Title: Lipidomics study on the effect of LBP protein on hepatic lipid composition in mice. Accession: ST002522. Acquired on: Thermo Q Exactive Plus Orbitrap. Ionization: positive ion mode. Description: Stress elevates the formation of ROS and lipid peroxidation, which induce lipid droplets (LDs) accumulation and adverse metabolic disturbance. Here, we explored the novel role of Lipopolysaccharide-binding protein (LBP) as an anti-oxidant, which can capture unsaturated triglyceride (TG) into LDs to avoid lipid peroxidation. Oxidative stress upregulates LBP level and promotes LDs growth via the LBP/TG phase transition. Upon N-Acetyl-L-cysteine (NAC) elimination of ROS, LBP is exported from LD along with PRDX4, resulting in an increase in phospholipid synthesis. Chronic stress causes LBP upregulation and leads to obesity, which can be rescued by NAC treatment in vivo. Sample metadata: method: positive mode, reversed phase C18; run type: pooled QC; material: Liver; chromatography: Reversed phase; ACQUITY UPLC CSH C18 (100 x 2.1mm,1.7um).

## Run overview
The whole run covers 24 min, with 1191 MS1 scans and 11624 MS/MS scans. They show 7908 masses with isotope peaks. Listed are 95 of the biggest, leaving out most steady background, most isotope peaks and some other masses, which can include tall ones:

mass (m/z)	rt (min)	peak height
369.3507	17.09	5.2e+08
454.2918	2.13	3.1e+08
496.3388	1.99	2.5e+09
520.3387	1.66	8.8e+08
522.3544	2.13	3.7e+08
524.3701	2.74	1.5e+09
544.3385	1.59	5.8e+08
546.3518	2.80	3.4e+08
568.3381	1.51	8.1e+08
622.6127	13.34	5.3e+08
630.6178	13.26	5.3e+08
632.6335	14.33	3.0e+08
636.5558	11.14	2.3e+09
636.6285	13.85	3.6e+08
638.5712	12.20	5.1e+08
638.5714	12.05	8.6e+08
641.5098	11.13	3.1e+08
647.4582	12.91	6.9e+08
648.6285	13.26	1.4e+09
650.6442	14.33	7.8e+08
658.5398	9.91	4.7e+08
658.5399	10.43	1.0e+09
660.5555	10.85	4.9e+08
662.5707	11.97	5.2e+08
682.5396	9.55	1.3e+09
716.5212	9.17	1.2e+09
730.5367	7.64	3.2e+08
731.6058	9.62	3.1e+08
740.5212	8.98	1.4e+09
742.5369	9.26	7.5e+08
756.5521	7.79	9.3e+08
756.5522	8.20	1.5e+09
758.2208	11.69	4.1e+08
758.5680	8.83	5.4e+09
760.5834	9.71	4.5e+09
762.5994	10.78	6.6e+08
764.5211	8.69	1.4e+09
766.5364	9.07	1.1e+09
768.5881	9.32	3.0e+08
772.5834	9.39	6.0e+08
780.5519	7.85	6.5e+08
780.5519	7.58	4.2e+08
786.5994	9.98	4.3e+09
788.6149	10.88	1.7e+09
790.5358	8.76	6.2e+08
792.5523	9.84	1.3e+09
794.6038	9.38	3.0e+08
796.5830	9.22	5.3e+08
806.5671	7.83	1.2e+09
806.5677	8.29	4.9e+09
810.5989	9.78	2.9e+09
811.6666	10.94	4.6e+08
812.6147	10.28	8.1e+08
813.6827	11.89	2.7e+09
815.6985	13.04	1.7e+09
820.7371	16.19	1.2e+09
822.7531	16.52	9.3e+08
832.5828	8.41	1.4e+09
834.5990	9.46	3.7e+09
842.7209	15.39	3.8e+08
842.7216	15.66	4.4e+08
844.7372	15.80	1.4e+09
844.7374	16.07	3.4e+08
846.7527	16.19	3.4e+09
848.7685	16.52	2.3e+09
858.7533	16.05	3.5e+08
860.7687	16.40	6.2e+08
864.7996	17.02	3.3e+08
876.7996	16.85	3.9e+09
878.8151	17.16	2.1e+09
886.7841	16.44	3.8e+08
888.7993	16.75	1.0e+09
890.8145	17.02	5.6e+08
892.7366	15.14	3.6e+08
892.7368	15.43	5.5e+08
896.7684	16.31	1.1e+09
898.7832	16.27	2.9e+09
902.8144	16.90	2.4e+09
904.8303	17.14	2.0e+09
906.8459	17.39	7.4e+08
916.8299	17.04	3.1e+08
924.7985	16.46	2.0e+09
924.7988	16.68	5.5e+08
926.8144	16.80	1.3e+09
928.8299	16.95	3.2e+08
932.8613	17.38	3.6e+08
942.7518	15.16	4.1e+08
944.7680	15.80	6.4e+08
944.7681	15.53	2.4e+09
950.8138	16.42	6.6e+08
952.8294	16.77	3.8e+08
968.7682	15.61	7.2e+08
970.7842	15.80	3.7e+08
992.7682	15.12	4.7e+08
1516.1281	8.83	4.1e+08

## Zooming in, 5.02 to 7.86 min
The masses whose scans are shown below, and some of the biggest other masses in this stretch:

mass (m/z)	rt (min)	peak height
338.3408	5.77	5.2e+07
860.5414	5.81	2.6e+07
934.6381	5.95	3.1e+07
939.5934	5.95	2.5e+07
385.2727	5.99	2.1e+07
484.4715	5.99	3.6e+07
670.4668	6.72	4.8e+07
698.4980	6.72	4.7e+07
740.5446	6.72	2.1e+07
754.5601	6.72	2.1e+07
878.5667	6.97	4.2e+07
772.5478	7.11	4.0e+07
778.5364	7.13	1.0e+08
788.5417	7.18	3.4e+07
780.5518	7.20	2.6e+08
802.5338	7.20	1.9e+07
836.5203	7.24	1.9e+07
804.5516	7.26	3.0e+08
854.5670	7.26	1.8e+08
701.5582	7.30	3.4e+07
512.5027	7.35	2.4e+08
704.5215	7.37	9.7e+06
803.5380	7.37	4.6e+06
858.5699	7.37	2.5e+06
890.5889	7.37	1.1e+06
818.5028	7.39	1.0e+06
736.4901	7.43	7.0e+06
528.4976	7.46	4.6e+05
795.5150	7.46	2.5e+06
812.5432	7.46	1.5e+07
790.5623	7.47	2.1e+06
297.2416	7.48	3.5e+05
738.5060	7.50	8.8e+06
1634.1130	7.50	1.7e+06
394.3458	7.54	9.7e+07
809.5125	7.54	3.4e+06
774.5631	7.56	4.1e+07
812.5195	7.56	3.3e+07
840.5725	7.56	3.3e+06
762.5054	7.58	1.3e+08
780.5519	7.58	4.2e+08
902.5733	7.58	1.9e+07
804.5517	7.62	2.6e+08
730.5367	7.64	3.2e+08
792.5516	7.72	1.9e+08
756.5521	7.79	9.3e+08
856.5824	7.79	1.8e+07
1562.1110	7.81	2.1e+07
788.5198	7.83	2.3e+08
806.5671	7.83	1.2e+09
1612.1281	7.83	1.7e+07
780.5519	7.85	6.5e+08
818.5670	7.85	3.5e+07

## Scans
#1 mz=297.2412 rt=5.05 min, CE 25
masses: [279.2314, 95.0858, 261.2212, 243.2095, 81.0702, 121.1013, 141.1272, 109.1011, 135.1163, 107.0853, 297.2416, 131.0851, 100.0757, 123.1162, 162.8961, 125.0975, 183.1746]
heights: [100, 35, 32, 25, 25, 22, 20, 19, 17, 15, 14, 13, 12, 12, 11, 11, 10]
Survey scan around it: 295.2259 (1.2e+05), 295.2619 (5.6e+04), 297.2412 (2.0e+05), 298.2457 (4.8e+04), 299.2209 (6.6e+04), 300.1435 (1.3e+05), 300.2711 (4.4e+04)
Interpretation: The ion is C18H33O3+.
Assigned peaks:
- m/z 297.2416 C18H33O3+ (precursor)
- m/z 279.2314 C18H31O2+ loss of H2O
- m/z 261.2212 C18H29O+ loss of 2 H2O
- m/z 183.1746 C12H23O+
- m/z 141.1272 C9H17O+
- m/z 135.1163 C10H15+
- m/z 131.0851 C10H11+
- m/z 123.1162 C9H15+
- m/z 121.1013 C9H13+
- m/z 109.1011 C8H13+
- m/z 107.0853 C8H11+
- m/z 95.0858 C7H11+
- m/z 81.0702 C6H9+

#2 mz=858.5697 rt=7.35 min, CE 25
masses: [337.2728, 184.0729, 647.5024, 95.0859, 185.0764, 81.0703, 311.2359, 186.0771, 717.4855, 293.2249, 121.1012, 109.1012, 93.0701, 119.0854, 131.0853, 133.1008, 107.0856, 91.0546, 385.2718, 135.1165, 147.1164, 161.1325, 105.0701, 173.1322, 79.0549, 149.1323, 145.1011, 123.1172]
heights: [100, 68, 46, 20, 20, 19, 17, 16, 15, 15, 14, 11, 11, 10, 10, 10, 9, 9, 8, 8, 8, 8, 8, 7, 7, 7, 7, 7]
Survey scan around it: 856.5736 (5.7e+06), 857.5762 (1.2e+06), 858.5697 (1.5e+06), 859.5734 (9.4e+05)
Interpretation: Low-mass fragments fit 173.1322 C13H17+, 161.1325 C12H17+, 149.1323 C11H17+, 145.1011 C11H13+, 135.1165 C10H15+, 133.1008 C10H13+, 131.0853 C10H11+, 123.1172 C9H15+, 121.1012 C9H13+, 119.0854 C9H11+, 109.1012 C8H13+, 107.0856 C8H11+, 105.0701 C8H9+, 95.0859 C7H11+, 93.0701 C7H9+, 91.0546 C7H7+, 81.0703 C6H9+, 79.0549 C6H7+. No formula scored well. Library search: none.

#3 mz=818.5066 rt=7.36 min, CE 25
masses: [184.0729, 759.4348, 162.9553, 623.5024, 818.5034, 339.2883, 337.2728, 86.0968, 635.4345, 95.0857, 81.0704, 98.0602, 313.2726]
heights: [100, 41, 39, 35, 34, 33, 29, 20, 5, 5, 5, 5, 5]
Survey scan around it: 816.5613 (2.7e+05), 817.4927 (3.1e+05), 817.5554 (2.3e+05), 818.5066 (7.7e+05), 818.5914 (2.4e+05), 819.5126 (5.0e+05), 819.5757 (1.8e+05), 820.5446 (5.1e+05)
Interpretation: Likely the lipid PC 36:5 (C44H78NO8P, [M+K]+). This ion alone may not settle the call.
Assigned peaks:
- m/z 818.5034 C44H78KNO8P+ (precursor)
- m/z 759.4348 C41H69KO8P+ loss of C3H9N
- m/z 162.9553 C2H5KO4P+
- m/z 98.0602 C5H8NO+
- m/z 95.0857 C7H11+
- m/z 86.0968 C5H12N+
- m/z 81.0704 C6H9+

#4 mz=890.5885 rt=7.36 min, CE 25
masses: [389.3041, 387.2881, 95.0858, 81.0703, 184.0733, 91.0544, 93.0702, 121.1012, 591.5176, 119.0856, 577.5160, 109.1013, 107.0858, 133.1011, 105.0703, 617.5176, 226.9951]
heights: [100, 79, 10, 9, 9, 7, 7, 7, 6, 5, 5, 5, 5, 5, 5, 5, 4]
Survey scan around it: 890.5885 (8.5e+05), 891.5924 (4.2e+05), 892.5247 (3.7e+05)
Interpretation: Best ion formula, uncertain: C50H85NO10P+.
Assigned peaks:
- m/z 389.3041 C25H41O3+
- m/z 226.9951 C5H8O8P+
- m/z 184.0733 C5H15NO4P+
- m/z 133.1011 C10H13+
- m/z 121.1012 C9H13+
- m/z 119.0856 C9H11+
- m/z 109.1013 C8H13+
- m/z 107.0858 C8H11+
- m/z 105.0703 C8H9+
- m/z 95.0858 C7H11+
- m/z 93.0702 C7H9+
- m/z 91.0544 C7H7+
- m/z 81.0703 C6H9+

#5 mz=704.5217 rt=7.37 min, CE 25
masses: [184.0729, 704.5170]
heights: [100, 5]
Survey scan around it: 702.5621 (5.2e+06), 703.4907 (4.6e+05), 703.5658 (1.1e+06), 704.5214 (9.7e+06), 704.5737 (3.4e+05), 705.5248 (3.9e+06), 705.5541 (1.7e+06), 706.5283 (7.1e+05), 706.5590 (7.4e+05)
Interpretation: [M+H]+ of PC 30:1, C38H74NO8P.
Assigned peaks:
- m/z 704.5170 C38H75NO8P+ (precursor)
- m/z 184.0729 C5H15NO4P+

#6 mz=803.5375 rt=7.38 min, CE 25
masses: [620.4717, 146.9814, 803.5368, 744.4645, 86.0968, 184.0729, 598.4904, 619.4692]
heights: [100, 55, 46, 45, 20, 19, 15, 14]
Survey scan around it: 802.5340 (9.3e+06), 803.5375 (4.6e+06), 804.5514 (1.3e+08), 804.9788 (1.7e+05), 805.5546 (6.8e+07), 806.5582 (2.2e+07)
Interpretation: [M+Na]+ of PC 36:5, C44H78NO8P. What was isolated is the M+1 isotope of that ion.

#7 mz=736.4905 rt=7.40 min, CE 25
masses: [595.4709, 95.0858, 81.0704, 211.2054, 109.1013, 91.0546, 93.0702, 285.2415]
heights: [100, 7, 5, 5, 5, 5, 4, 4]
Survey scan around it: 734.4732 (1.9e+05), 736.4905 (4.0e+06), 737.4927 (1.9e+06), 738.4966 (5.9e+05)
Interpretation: Fragments are those of a phosphatidylethanolamine. Mass fits PE 36:6, C41H70NO8P, as [M+H]+.
Assigned peaks:
- m/z 211.2054 C14H27O+
- m/z 109.1013 C8H13+
- m/z 95.0858 C7H11+
- m/z 93.0702 C7H9+
- m/z 91.0546 C7H7+
- m/z 81.0704 C6H9+

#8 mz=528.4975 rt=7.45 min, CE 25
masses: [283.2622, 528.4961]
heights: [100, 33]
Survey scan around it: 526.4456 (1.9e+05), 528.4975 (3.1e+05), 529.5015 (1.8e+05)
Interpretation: Best ion formula, uncertain: C32H66NO4+. A better scan would help confirm this.

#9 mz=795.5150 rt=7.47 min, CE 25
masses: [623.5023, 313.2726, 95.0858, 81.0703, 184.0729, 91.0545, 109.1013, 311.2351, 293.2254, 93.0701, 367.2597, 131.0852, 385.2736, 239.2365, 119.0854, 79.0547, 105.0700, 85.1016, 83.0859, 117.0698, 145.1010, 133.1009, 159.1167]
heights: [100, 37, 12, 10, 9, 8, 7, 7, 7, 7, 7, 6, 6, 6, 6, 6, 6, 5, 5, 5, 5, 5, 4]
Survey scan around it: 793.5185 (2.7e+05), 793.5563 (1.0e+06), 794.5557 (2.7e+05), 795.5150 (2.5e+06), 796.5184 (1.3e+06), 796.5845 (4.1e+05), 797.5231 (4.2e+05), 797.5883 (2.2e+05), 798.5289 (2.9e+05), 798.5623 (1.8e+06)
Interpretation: Best ion formula, uncertain: C44H76O10P+.

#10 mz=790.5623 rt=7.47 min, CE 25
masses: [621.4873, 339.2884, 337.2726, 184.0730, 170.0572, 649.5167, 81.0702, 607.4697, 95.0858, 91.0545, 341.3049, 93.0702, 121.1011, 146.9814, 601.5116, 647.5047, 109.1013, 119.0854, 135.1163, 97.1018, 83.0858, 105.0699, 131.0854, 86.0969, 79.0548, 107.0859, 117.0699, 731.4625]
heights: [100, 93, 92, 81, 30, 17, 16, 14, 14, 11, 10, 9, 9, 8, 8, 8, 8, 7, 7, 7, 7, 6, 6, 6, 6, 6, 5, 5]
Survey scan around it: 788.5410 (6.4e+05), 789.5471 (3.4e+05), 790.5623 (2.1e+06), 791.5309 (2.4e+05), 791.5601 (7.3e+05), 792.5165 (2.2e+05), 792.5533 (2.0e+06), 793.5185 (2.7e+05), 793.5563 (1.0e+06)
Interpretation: Low-mass fragments fit 131.0854 C10H11+, 121.1011 C9H13+, 119.0854 C9H11+, 109.1013 C8H13+, 107.0859 C8H11+, 105.0699 C8H9+, 97.1018 C7H13+, 95.0858 C7H11+, 93.0702 C7H9+, 91.0545 C7H7+, 86.0969 C5H12N+, 83.0858 C6H11+, 81.0702 C6H9+, 79.0548 C6H7+. No formula scored well. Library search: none.

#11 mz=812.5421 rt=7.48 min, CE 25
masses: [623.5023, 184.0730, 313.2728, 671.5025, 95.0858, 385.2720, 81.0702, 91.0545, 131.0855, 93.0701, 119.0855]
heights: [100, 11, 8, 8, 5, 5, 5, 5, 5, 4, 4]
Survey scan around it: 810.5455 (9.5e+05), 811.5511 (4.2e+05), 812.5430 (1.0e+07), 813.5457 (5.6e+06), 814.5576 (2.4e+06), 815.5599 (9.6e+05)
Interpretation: Level 3: PG 38:6 | C44H75O10P | [M+NH4]+.
Assigned peaks:
- m/z 671.5025 C38H72O7P+
- m/z 385.2720 C18H42O6P+
- m/z 131.0855 C10H11+
- m/z 119.0855 C9H11+
- m/z 95.0858 C7H11+
- m/z 93.0701 C7H9+
- m/z 91.0545 C7H7+
- m/z 81.0702 C6H9+

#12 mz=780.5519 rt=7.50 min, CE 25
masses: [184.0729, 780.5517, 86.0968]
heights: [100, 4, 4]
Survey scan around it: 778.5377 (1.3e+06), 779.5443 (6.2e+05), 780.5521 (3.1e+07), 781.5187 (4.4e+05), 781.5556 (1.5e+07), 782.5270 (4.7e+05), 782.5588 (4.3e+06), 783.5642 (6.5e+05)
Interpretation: C44H79NO8P+; most likely C44H78NO8P as [M+H]+. No structure assigned. Likely class: Glycerophospholipids.
Assigned peaks:
- m/z 780.5517 C44H79NO8P+ (precursor)
- m/z 184.0729 C5H15NO4P+
- m/z 86.0968 C5H12N+

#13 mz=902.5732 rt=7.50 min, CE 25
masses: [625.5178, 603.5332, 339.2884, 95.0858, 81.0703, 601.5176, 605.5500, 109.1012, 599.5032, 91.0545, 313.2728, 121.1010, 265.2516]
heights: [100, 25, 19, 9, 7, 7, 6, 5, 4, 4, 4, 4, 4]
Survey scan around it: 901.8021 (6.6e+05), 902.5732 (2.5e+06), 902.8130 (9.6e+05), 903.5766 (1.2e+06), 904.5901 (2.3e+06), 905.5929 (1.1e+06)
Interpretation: Level 3: PI 38:5 | C47H81O13P | [M+NH4]+.
Assigned peaks:
- m/z 605.5500 C39H73O4+
- m/z 601.5176 C39H69O4+
- m/z 599.5032 C39H67O4+
- m/z 121.1010 C9H13+
- m/z 109.1012 C8H13+
- m/z 95.0858 C7H11+
- m/z 91.0545 C7H7+
- m/z 81.0703 C6H9+

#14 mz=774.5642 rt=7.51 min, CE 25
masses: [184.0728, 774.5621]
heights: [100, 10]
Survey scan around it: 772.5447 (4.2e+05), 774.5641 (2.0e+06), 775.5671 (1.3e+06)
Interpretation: Likely the lipid PC 34:2;O (C42H80NO9P, [M+H]+).
Assigned peaks:
- m/z 774.5621 C42H81NO9P+ (precursor)
- m/z 184.0728 C5H15NO4P+

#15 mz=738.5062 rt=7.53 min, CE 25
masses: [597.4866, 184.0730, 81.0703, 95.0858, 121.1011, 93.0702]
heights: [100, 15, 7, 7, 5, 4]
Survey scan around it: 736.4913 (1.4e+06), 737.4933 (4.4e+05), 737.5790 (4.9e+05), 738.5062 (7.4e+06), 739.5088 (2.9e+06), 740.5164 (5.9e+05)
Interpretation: The ion is C41H73NO8P+.

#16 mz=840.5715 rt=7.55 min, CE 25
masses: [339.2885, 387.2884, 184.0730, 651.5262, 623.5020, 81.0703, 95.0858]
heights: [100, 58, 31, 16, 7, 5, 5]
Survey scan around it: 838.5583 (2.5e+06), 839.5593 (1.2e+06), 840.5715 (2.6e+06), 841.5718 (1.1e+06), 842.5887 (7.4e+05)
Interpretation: The ion is C46H83NO10P+.

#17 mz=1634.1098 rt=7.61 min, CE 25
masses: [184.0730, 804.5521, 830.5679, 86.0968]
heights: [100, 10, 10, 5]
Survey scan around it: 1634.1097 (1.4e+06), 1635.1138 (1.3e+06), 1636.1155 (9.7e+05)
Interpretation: Likely the lipid PC 38:6 (C46H80NO8P, [2M+Na]+). This ion alone may not settle the call.
Assigned peaks:
- m/z 86.0968 C5H12N+

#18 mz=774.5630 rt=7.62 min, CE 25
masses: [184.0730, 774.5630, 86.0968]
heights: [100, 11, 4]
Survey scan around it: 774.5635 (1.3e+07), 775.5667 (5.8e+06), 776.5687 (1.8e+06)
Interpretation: Likely the lipid PC 34:2;O (C42H80NO9P, [M+H]+).
Assigned peaks:
- m/z 774.5630 C42H81NO9P+ (precursor)
- m/z 184.0730 C5H15NO4P+
- m/z 86.0968 C5H12N+

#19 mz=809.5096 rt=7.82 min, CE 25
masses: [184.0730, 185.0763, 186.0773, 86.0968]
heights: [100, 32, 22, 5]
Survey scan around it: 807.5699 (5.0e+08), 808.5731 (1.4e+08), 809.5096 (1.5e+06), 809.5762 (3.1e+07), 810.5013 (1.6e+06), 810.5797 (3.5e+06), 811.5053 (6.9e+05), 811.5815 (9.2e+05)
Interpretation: Likely the lipid PS 38:6 (C44H74NO10P, [M+H]+). What was isolated is the M+1 isotope of that ion. The spectrum may be mixed.

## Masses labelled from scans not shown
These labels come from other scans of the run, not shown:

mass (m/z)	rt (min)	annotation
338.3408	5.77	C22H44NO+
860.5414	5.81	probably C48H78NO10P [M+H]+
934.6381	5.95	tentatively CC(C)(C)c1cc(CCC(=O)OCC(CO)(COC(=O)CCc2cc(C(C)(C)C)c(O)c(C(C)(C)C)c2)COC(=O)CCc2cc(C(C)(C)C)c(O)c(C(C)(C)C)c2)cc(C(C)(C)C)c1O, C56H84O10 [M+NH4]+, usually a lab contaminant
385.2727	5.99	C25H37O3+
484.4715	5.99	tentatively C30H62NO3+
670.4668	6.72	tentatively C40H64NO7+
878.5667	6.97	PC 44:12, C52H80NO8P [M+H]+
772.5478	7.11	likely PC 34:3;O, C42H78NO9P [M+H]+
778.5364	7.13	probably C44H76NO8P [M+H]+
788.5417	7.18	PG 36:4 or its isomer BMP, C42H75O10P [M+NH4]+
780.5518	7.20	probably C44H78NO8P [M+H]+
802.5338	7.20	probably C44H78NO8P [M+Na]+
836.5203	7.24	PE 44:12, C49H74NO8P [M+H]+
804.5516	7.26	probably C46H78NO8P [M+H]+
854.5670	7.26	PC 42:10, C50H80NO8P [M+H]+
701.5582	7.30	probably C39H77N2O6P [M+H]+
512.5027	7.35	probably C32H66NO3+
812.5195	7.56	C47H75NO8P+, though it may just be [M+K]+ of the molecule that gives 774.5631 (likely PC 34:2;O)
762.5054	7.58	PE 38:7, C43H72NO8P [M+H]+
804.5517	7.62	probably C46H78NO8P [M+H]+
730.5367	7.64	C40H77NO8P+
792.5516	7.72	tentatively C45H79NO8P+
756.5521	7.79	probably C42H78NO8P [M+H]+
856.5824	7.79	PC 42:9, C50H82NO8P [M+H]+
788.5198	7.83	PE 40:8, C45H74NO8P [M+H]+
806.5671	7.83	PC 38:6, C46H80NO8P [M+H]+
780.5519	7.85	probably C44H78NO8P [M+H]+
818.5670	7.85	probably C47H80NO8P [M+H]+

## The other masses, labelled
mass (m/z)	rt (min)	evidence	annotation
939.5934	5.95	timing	probably [M+Na]+ of the molecule that gives 934.6381 (C56H84O10), usually a lab contaminant
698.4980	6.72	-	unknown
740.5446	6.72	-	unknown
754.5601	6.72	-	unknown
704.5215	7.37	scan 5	PC 30:1, C38H74NO8P [M+H]+
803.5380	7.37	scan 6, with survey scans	probably an isotope peak of 802.5344
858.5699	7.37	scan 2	unknown
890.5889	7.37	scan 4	tentatively C50H85NO10P+
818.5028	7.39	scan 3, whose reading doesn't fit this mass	unknown
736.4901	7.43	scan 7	PE 36:6, C41H70NO8P [M+H]+
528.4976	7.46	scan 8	tentatively C32H66NO4+
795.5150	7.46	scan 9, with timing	probably [M+H]+ of the molecule that gives 812.5432 (PG 38:6 or its isomer BMP)
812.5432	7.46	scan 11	PG 38:6 or its isomer BMP, C44H75O10P [M+NH4]+
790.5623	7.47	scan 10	unknown
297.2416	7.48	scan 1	C18H33O3+
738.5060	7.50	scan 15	probably C41H73NO8P+
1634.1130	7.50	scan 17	likely PC 38:6, C46H80NO8P [2M+Na]+
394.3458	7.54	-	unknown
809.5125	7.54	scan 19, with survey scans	probably an isotope peak of 808.5104
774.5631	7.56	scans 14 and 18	likely PC 34:2;O, C42H80NO9P [M+H]+
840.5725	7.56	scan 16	probably C46H83NO10P+
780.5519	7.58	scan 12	probably C44H78NO8P [M+H]+
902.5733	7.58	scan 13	PI 38:5, C47H81O13P [M+NH4]+
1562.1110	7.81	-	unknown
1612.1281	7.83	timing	probably [2M+H]+ of the molecule that gives 806.5671 (PC 38:6)

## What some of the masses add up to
- At 5.95 min, 2 masses probably come from one molecule, tentatively CC(C)(C)c1cc(CCC(=O)OCC(CO)(COC(=O)CCc2cc(C(C)(C)C)c(O)c(C(C)(C)C)c2)COC(=O)CCc2cc(C(C)(C)C)c(O)c(C(C)(C)C)c2)cc(C(C)(C)C)c1O (C56H84O10), usually a lab contaminant: 934.6381 [M+NH4]+ and 939.5934 [M+Na]+.
- At 7.46 min, 2 masses probably come from one molecule, PG 38:6 or its isomer BMP (C44H75O10P): 812.5432 [M+NH4]+ and 795.5150 [M+H]+.
- At 7.83 min, 2 masses probably come from one molecule, PC 38:6 (C46H80NO8P): 806.5671 [M+H]+ and 1612.1281 [2M+H]+.